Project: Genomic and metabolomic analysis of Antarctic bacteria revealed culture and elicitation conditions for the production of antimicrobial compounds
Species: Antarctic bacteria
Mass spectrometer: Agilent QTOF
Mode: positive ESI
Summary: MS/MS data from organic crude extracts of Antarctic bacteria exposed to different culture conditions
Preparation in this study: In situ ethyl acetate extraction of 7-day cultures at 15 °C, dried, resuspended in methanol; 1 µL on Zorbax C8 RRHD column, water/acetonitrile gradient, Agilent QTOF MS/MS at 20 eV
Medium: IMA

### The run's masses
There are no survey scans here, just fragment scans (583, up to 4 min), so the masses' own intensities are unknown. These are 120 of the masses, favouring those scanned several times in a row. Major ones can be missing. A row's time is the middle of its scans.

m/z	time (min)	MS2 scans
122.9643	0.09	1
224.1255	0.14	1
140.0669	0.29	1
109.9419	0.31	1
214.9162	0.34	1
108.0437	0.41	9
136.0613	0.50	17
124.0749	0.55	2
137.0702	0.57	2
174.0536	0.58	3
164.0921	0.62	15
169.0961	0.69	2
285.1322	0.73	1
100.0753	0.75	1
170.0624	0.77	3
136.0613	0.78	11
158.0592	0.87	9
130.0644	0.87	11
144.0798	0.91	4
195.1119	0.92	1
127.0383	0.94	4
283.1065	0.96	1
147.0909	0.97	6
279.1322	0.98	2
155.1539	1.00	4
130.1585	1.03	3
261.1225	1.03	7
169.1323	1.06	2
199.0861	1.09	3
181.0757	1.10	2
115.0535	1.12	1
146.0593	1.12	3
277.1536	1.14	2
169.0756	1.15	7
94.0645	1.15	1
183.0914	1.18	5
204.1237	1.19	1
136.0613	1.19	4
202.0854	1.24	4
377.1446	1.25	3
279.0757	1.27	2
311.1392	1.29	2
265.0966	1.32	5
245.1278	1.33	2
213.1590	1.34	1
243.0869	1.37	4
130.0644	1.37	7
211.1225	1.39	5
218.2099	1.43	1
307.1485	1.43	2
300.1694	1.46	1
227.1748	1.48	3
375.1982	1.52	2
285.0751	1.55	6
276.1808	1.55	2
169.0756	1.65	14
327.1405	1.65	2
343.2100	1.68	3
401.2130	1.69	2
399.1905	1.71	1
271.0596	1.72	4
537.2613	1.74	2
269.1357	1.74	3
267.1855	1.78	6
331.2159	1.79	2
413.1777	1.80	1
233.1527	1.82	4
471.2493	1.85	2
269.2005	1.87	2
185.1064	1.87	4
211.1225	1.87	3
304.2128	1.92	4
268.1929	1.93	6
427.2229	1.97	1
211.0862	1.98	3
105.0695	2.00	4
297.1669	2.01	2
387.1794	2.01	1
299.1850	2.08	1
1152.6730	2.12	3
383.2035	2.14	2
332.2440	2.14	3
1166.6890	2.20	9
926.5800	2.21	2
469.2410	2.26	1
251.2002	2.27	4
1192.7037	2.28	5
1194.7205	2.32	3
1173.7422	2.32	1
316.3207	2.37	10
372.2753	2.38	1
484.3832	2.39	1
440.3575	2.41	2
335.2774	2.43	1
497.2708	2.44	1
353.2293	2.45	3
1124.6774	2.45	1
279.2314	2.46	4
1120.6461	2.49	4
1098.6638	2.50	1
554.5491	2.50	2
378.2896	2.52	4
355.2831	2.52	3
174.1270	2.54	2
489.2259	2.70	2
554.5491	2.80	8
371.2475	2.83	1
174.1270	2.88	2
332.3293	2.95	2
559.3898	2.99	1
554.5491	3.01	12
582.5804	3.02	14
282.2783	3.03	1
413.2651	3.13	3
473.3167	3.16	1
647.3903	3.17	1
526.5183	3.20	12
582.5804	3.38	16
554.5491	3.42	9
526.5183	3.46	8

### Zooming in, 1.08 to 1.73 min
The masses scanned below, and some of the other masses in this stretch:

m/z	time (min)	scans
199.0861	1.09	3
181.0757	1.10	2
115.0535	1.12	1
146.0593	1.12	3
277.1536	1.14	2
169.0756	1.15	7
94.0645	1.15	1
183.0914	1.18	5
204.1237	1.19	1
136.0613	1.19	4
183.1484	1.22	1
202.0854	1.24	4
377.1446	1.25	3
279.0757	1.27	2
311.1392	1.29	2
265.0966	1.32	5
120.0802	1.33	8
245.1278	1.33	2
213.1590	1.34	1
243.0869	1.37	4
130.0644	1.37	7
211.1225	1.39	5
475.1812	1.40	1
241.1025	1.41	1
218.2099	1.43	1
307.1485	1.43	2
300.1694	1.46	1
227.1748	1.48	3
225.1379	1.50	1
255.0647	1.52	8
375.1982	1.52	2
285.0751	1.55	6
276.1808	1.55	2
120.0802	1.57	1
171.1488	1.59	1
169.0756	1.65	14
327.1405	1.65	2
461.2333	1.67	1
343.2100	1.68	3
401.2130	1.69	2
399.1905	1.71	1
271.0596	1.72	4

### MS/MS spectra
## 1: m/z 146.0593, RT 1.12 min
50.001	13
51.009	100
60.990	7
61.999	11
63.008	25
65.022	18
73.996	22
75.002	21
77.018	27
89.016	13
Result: Best ion formula, uncertain: C9H8NO+. Some main peaks are unassigned, so the spectrum may be mixed.

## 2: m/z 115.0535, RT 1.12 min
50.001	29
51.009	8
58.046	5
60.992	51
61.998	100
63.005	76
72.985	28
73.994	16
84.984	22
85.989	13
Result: Best ion formula, uncertain: C9H7+. Possibly formed in the source. Some main peaks are unassigned, so the spectrum may be mixed.

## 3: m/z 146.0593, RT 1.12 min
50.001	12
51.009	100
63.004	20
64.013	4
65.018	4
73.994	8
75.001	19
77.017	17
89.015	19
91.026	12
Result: Best ion formula, uncertain: C9H8NO+. (p = 0.53)

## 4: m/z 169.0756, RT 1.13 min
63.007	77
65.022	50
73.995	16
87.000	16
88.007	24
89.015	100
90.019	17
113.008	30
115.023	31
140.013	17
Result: The ion is C11H9N2+. A better scan would help confirm this. Some main peaks are unassigned, so the spectrum may be mixed.

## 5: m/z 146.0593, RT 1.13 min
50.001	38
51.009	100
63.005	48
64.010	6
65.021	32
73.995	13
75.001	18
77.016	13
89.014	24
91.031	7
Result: Best ion formula, uncertain: C9H8NO+. Some main peaks are unassigned, so the spectrum may be mixed.

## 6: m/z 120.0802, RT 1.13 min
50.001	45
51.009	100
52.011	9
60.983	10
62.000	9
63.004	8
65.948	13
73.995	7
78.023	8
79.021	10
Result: The ion is C8H10N+. A better scan would help confirm this. Some main peaks are unassigned, so the spectrum may be mixed.

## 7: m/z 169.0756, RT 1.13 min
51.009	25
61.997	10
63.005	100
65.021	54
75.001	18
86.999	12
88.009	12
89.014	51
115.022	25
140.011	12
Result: The ion is C11H9N2+. A better scan would help confirm this. Some main peaks are unassigned, so the spectrum may be mixed.

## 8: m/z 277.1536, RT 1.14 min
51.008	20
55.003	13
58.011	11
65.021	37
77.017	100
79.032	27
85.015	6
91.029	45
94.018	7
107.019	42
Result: The ion is C15H21N2O3+. A better scan would help confirm this. Some main peaks are unassigned, so the spectrum may be mixed.

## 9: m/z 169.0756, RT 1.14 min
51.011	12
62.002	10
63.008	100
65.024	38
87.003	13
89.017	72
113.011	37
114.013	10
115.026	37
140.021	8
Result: The ion is C11H9N2+. A better scan would help confirm this. Some main peaks are unassigned, so the spectrum may be mixed.

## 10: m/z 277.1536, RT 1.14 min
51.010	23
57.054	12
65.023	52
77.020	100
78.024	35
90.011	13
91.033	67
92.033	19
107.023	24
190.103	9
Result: The ion is C15H21N2O3+. A better scan would help confirm this. Some main peaks are unassigned, so the spectrum may be mixed.

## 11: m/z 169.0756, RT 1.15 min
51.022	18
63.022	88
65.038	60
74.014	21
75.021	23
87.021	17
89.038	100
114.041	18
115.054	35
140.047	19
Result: [M+H]+ of C11H8N2; best candidate, uncertain: Norharman, c1ccc2c(c1)[nH]c1cnccc12. (p = 0.52).
Structure candidates for C11H8N2 [M+H]+, most likely first: Norharman, c1ccc2c(c1)[nH]c1cnccc12 (0.52); C1=Cc2c[nH]c3cccc(c23)C=N1 (0.04); other (0.44)
Assigned peaks: m/z 115.054 C9H7+ loss of C2H2N2; m/z 89.038 C7H5+ loss of C4H4N2; m/z 65.038 C5H5+; m/z 63.022 C5H3+; m/z 51.022 C4H3+

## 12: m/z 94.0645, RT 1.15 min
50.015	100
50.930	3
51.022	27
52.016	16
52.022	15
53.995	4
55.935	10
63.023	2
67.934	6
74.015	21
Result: The ion is C6H8N+. A better scan would help confirm this. (p = 0.98).
Assigned peaks: m/z 51.022 C4H3+ loss of C2H5N

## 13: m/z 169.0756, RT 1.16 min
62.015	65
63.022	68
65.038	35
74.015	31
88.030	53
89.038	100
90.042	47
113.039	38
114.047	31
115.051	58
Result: [M+H]+ of C11H8N2; best candidate, uncertain: Norharman, c1ccc2c(c1)[nH]c1cnccc12. (p = 0.52).
Structure candidates for C11H8N2 [M+H]+, most likely first: Norharman, c1ccc2c(c1)[nH]c1cnccc12 (0.52); C1=Cc2c[nH]c3cccc(c23)C=N1 (0.04); other (0.44)
Assigned peaks: m/z 113.039 C9H5+ loss of C2H4N2; m/z 89.038 C7H5+ loss of C4H4N2; m/z 65.038 C5H5+; m/z 63.022 C5H3+

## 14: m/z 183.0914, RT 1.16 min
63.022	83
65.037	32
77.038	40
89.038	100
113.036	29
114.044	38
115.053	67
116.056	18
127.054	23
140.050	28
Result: [M+H]+ of C12H10N2; best candidate, uncertain: Harman, Cc1nccc2c1[nH]c1ccccc12. (p = 0.53).
Structure candidates for C12H10N2 [M+H]+, most likely first: Harman, Cc1nccc2c1[nH]c1ccccc12 (0.53); Marinoquinoline A, Cc1nc2ccccc2c2cc[nH]c12 (0.03); other (0.44)
Assigned peaks: m/z 140.050 C10H6N+ loss of C2H5N; m/z 127.054 C10H7+ loss of C2H4N2; m/z 115.053 C9H7+ loss of C3H4N2; m/z 89.038 C7H5+ loss of C5H6N2; m/z 77.038 C6H5+; m/z 65.037 C5H5+; m/z 63.022 C5H3+

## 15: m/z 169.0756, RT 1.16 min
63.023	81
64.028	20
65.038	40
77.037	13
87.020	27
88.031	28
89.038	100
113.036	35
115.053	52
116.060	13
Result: [M+H]+ of C11H8N2; best candidate, uncertain: Norharman, c1ccc2c(c1)[nH]c1cnccc12. (p = 0.52).
Structure candidates for C11H8N2 [M+H]+, most likely first: Norharman, c1ccc2c(c1)[nH]c1cnccc12 (0.52); C1=Cc2c[nH]c3cccc(c23)C=N1 (0.04); other (0.44)
Assigned peaks: m/z 115.053 C9H7+ loss of C2H2N2; m/z 89.038 C7H5+ loss of C4H4N2; m/z 77.037 C6H5+ loss of C5H4N2; m/z 65.038 C5H5+; m/z 63.023 C5H3+

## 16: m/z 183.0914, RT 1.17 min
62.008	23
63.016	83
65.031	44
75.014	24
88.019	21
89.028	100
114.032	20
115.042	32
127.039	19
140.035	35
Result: Best ion formula, uncertain: C12H11N2+. A better scan would help confirm this. Some main peaks are unassigned, so the spectrum may be mixed.

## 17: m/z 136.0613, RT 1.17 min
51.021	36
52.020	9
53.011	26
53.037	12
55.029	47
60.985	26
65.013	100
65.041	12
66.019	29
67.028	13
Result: The ion is C5H6N5+. A better scan would help confirm this. (p = 0.98).
Assigned peaks: m/z 67.028 C3H3N2+ loss of C2H3N3; m/z 65.013 C3HN2+ loss of C2H5N3; m/z 55.029 C2H3N2+ loss of C3H3N3; m/z 52.020 C3H2N+ loss of C2H4N4

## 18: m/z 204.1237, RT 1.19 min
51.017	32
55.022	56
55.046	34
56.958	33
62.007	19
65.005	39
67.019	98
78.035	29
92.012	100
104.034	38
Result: Best ion formula, uncertain: C10H14N5+. A better scan would help confirm this. Some main peaks are unassigned, so the spectrum may be mixed.

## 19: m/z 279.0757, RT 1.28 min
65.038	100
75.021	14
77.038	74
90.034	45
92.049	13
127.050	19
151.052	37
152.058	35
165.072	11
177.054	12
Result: Low-mass fragments fit 92.049 C6H6N+, 90.034 C6H4N+.

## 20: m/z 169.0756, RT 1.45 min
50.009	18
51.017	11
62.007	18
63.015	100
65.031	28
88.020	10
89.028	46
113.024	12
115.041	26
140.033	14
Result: The ion is C11H9N2+. A better scan would help confirm this. Some main peaks are unassigned, so the spectrum may be mixed.

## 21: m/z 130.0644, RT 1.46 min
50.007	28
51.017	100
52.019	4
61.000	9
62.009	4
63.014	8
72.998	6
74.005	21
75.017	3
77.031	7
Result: Best ion formula, uncertain: C9H8N+. Some main peaks are unassigned, so the spectrum may be mixed.

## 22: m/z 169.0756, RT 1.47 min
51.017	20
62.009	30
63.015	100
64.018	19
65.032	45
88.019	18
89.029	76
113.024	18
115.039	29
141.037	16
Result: The ion is C11H9N2+. A better scan would help confirm this. Some main peaks are unassigned, so the spectrum may be mixed.

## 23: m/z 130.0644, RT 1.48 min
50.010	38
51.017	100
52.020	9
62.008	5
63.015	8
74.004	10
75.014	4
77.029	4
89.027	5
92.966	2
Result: Best ion formula, uncertain: C9H8N+. Some main peaks are unassigned, so the spectrum may be mixed.

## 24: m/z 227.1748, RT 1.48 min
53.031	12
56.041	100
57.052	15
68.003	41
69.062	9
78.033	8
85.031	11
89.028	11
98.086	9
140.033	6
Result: Best ion formula, uncertain: C12H23N2O2+. A better scan would help confirm this. Some main peaks are unassigned, so the spectrum may be mixed.

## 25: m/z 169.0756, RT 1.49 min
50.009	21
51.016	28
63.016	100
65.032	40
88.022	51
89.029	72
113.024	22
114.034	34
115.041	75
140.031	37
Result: The ion is C11H9N2+. A better scan would help confirm this. Some main peaks are unassigned, so the spectrum may be mixed.

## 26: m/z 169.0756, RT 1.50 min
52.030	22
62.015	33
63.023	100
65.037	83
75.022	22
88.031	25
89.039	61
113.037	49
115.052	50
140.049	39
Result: [M+H]+ of C11H8N2; best candidate, uncertain: Norharman, c1ccc2c(c1)[nH]c1cnccc12. (p = 0.52).
Structure candidates for C11H8N2 [M+H]+, most likely first: Norharman, c1ccc2c(c1)[nH]c1cnccc12 (0.52); C1=Cc2c[nH]c3cccc(c23)C=N1 (0.04); other (0.44)
Assigned peaks: m/z 140.049 C10H6N+ loss of CH3N; m/z 113.037 C9H5+ loss of C2H4N2; m/z 89.039 C7H5+ loss of C4H4N2; m/z 65.037 C5H5+; m/z 63.023 C5H3+

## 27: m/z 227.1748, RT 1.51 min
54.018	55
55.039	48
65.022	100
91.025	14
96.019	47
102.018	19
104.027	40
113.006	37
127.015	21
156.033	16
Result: Best ion formula, uncertain: C12H23N2O2+. A better scan would help confirm this. Some main peaks are unassigned, so the spectrum may be mixed.

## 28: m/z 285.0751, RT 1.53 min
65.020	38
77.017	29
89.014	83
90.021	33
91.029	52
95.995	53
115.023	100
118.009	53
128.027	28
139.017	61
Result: The ion is C16H13O5+. A better scan would help confirm this. Some main peaks are unassigned, so the spectrum may be mixed.

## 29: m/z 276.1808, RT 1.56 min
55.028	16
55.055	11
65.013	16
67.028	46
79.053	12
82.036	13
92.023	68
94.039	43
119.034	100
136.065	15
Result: Low-mass fragments fit 67.028 C3H3N2+, 55.055 C4H7+, 55.028 C2H3N2+. Formula candidates: C14H22N5O+, score 0.15.

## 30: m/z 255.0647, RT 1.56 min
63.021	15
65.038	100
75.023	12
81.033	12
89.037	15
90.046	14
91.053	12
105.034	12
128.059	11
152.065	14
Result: Unknown.

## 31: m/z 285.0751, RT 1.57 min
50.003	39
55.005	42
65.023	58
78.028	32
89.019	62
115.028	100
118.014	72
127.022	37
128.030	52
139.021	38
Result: The ion is C16H13O5+. A better scan would help confirm this. Some main peaks are unassigned, so the spectrum may be mixed.

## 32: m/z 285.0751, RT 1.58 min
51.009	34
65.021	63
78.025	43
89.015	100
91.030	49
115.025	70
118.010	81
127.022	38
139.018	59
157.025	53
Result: The ion is C16H13O5+. A better scan would help confirm this. Some main peaks are unassigned, so the spectrum may be mixed.

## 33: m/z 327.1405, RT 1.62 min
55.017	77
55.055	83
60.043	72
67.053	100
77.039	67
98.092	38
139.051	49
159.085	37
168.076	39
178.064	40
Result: Low-mass fragments fit 60.043 C2H6NO+, 55.055 C4H7+, 55.017 C3H3O+.

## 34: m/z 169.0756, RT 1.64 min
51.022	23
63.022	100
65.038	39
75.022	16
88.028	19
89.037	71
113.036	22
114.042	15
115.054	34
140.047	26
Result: [M+H]+ of C11H8N2; best candidate, uncertain: Norharman, c1ccc2c(c1)[nH]c1cnccc12. (p = 0.53).
Structure candidates for C11H8N2 [M+H]+, most likely first: Norharman, c1ccc2c(c1)[nH]c1cnccc12 (0.53); C1=Cc2c[nH]c3cccc(c23)C=N1 (0.04); other (0.43)
Assigned peaks: m/z 115.054 C9H7+ loss of C2H2N2; m/z 89.037 C7H5+ loss of C4H4N2; m/z 65.038 C5H5+; m/z 63.022 C5H3+; m/z 51.022 C4H3+

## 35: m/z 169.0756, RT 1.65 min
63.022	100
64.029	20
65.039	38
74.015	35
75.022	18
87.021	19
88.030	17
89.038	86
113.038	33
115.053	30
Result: [M+H]+ of C11H8N2; best candidate, uncertain: Norharman, c1ccc2c(c1)[nH]c1cnccc12. (p = 0.53).
Structure candidates for C11H8N2 [M+H]+, most likely first: Norharman, c1ccc2c(c1)[nH]c1cnccc12 (0.53); C1=Cc2c[nH]c3cccc(c23)C=N1 (0.04); other (0.43)
Assigned peaks: m/z 115.053 C9H7+ loss of C2H2N2; m/z 113.038 C9H5+ loss of C2H4N2; m/z 89.038 C7H5+ loss of C4H4N2; m/z 65.039 C5H5+; m/z 63.022 C5H3+

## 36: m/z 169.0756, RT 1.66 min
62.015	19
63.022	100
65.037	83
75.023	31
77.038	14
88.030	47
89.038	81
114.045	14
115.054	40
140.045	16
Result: [M+H]+ of C11H8N2; best candidate, uncertain: Norharman, c1ccc2c(c1)[nH]c1cnccc12. (p = 0.53).
Structure candidates for C11H8N2 [M+H]+, most likely first: Norharman, c1ccc2c(c1)[nH]c1cnccc12 (0.53); C1=Cc2c[nH]c3cccc(c23)C=N1 (0.04); other (0.43)
Assigned peaks: m/z 115.054 C9H7+ loss of C2H2N2; m/z 89.038 C7H5+ loss of C4H4N2; m/z 77.038 C6H5+ loss of C5H4N2; m/z 65.037 C5H5+; m/z 63.022 C5H3+

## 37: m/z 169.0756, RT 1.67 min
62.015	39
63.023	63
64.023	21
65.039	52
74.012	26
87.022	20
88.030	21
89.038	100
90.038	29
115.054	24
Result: [M+H]+ of C11H8N2; best candidate, uncertain: Norharman, c1ccc2c(c1)[nH]c1cnccc12. (p = 0.52).
Structure candidates for C11H8N2 [M+H]+, most likely first: Norharman, c1ccc2c(c1)[nH]c1cnccc12 (0.52); C1=Cc2c[nH]c3cccc(c23)C=N1 (0.04); other (0.44)
Assigned peaks: m/z 115.054 C9H7+ loss of C2H2N2; m/z 89.038 C7H5+ loss of C4H4N2; m/z 65.039 C5H5+; m/z 63.023 C5H3+

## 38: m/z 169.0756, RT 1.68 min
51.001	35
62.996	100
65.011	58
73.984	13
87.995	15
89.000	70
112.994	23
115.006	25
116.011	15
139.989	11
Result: The ion is C11H9N2+. A better scan would help confirm this. Some main peaks are unassigned, so the spectrum may be mixed.

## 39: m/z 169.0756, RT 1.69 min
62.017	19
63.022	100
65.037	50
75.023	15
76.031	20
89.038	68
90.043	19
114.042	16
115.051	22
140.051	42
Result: [M+H]+ of C11H8N2; best candidate, uncertain: Norharman, c1ccc2c(c1)[nH]c1cnccc12. (p = 0.52).
Structure candidates for C11H8N2 [M+H]+, most likely first: Norharman, c1ccc2c(c1)[nH]c1cnccc12 (0.52); C1=Cc2c[nH]c3cccc(c23)C=N1 (0.04); other (0.44)
Assigned peaks: m/z 140.051 C10H6N+ loss of CH3N; m/z 89.038 C7H5+ loss of C4H4N2; m/z 65.037 C5H5+; m/z 63.022 C5H3+

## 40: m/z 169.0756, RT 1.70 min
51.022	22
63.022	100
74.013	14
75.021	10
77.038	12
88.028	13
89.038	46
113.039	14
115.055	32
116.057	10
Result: [M+H]+ of C11H8N2; best candidate, uncertain: Norharman, c1ccc2c(c1)[nH]c1cnccc12. (p = 0.52).
Structure candidates for C11H8N2 [M+H]+, most likely first: Norharman, c1ccc2c(c1)[nH]c1cnccc12 (0.52); C1=Cc2c[nH]c3cccc(c23)C=N1 (0.04); other (0.44)
Assigned peaks: m/z 115.055 C9H7+ loss of C2H2N2; m/z 113.039 C9H5+ loss of C2H4N2; m/z 89.038 C7H5+ loss of C4H4N2; m/z 77.038 C6H5+ loss of C5H4N2; m/z 63.022 C5H3+; m/z 51.022 C4H3+

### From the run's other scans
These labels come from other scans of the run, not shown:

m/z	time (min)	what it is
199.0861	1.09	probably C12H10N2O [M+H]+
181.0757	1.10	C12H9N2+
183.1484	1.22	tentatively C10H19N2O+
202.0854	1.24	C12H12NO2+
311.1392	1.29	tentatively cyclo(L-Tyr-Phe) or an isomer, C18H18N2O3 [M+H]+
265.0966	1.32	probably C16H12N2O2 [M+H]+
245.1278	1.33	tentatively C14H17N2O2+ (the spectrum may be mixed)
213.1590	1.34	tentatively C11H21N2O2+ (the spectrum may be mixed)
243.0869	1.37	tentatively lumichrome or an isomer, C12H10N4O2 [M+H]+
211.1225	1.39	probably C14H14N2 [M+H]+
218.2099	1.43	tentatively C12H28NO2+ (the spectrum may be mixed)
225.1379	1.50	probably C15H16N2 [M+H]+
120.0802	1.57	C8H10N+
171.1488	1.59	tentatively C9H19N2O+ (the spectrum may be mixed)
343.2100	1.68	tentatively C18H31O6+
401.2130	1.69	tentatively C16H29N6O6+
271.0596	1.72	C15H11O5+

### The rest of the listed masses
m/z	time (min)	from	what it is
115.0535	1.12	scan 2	tentatively C9H7+ (the spectrum may be mixed)
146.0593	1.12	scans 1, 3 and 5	tentatively C9H8NO+ (the spectrum may be mixed)
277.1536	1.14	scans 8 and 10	probably C15H21N2O3+ (the spectrum may be mixed)
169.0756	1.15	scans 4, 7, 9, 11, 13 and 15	tentatively Norharman, C11H8N2 [M+H]+
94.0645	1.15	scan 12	probably C6H8N+
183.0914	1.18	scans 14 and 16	tentatively Harman, C12H10N2 [M+H]+
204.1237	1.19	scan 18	tentatively C10H14N5+ (the spectrum may be mixed)
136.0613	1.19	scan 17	probably C5H6N5+
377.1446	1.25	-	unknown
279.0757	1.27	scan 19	unknown
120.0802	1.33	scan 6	probably C8H10N+ (the spectrum may be mixed)
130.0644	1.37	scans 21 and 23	tentatively C9H8N+ (the spectrum may be mixed)
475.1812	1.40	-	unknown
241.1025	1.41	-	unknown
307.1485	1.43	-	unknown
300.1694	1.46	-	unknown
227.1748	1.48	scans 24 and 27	tentatively C12H23N2O2+ (the spectrum may be mixed)
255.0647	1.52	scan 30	unknown
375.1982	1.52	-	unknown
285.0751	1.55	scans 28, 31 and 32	probably C16H13O5+ (the spectrum may be mixed)
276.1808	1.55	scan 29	unknown
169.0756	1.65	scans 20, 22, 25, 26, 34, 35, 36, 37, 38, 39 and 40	tentatively Norharman, C11H8N2 [M+H]+
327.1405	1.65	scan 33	unknown
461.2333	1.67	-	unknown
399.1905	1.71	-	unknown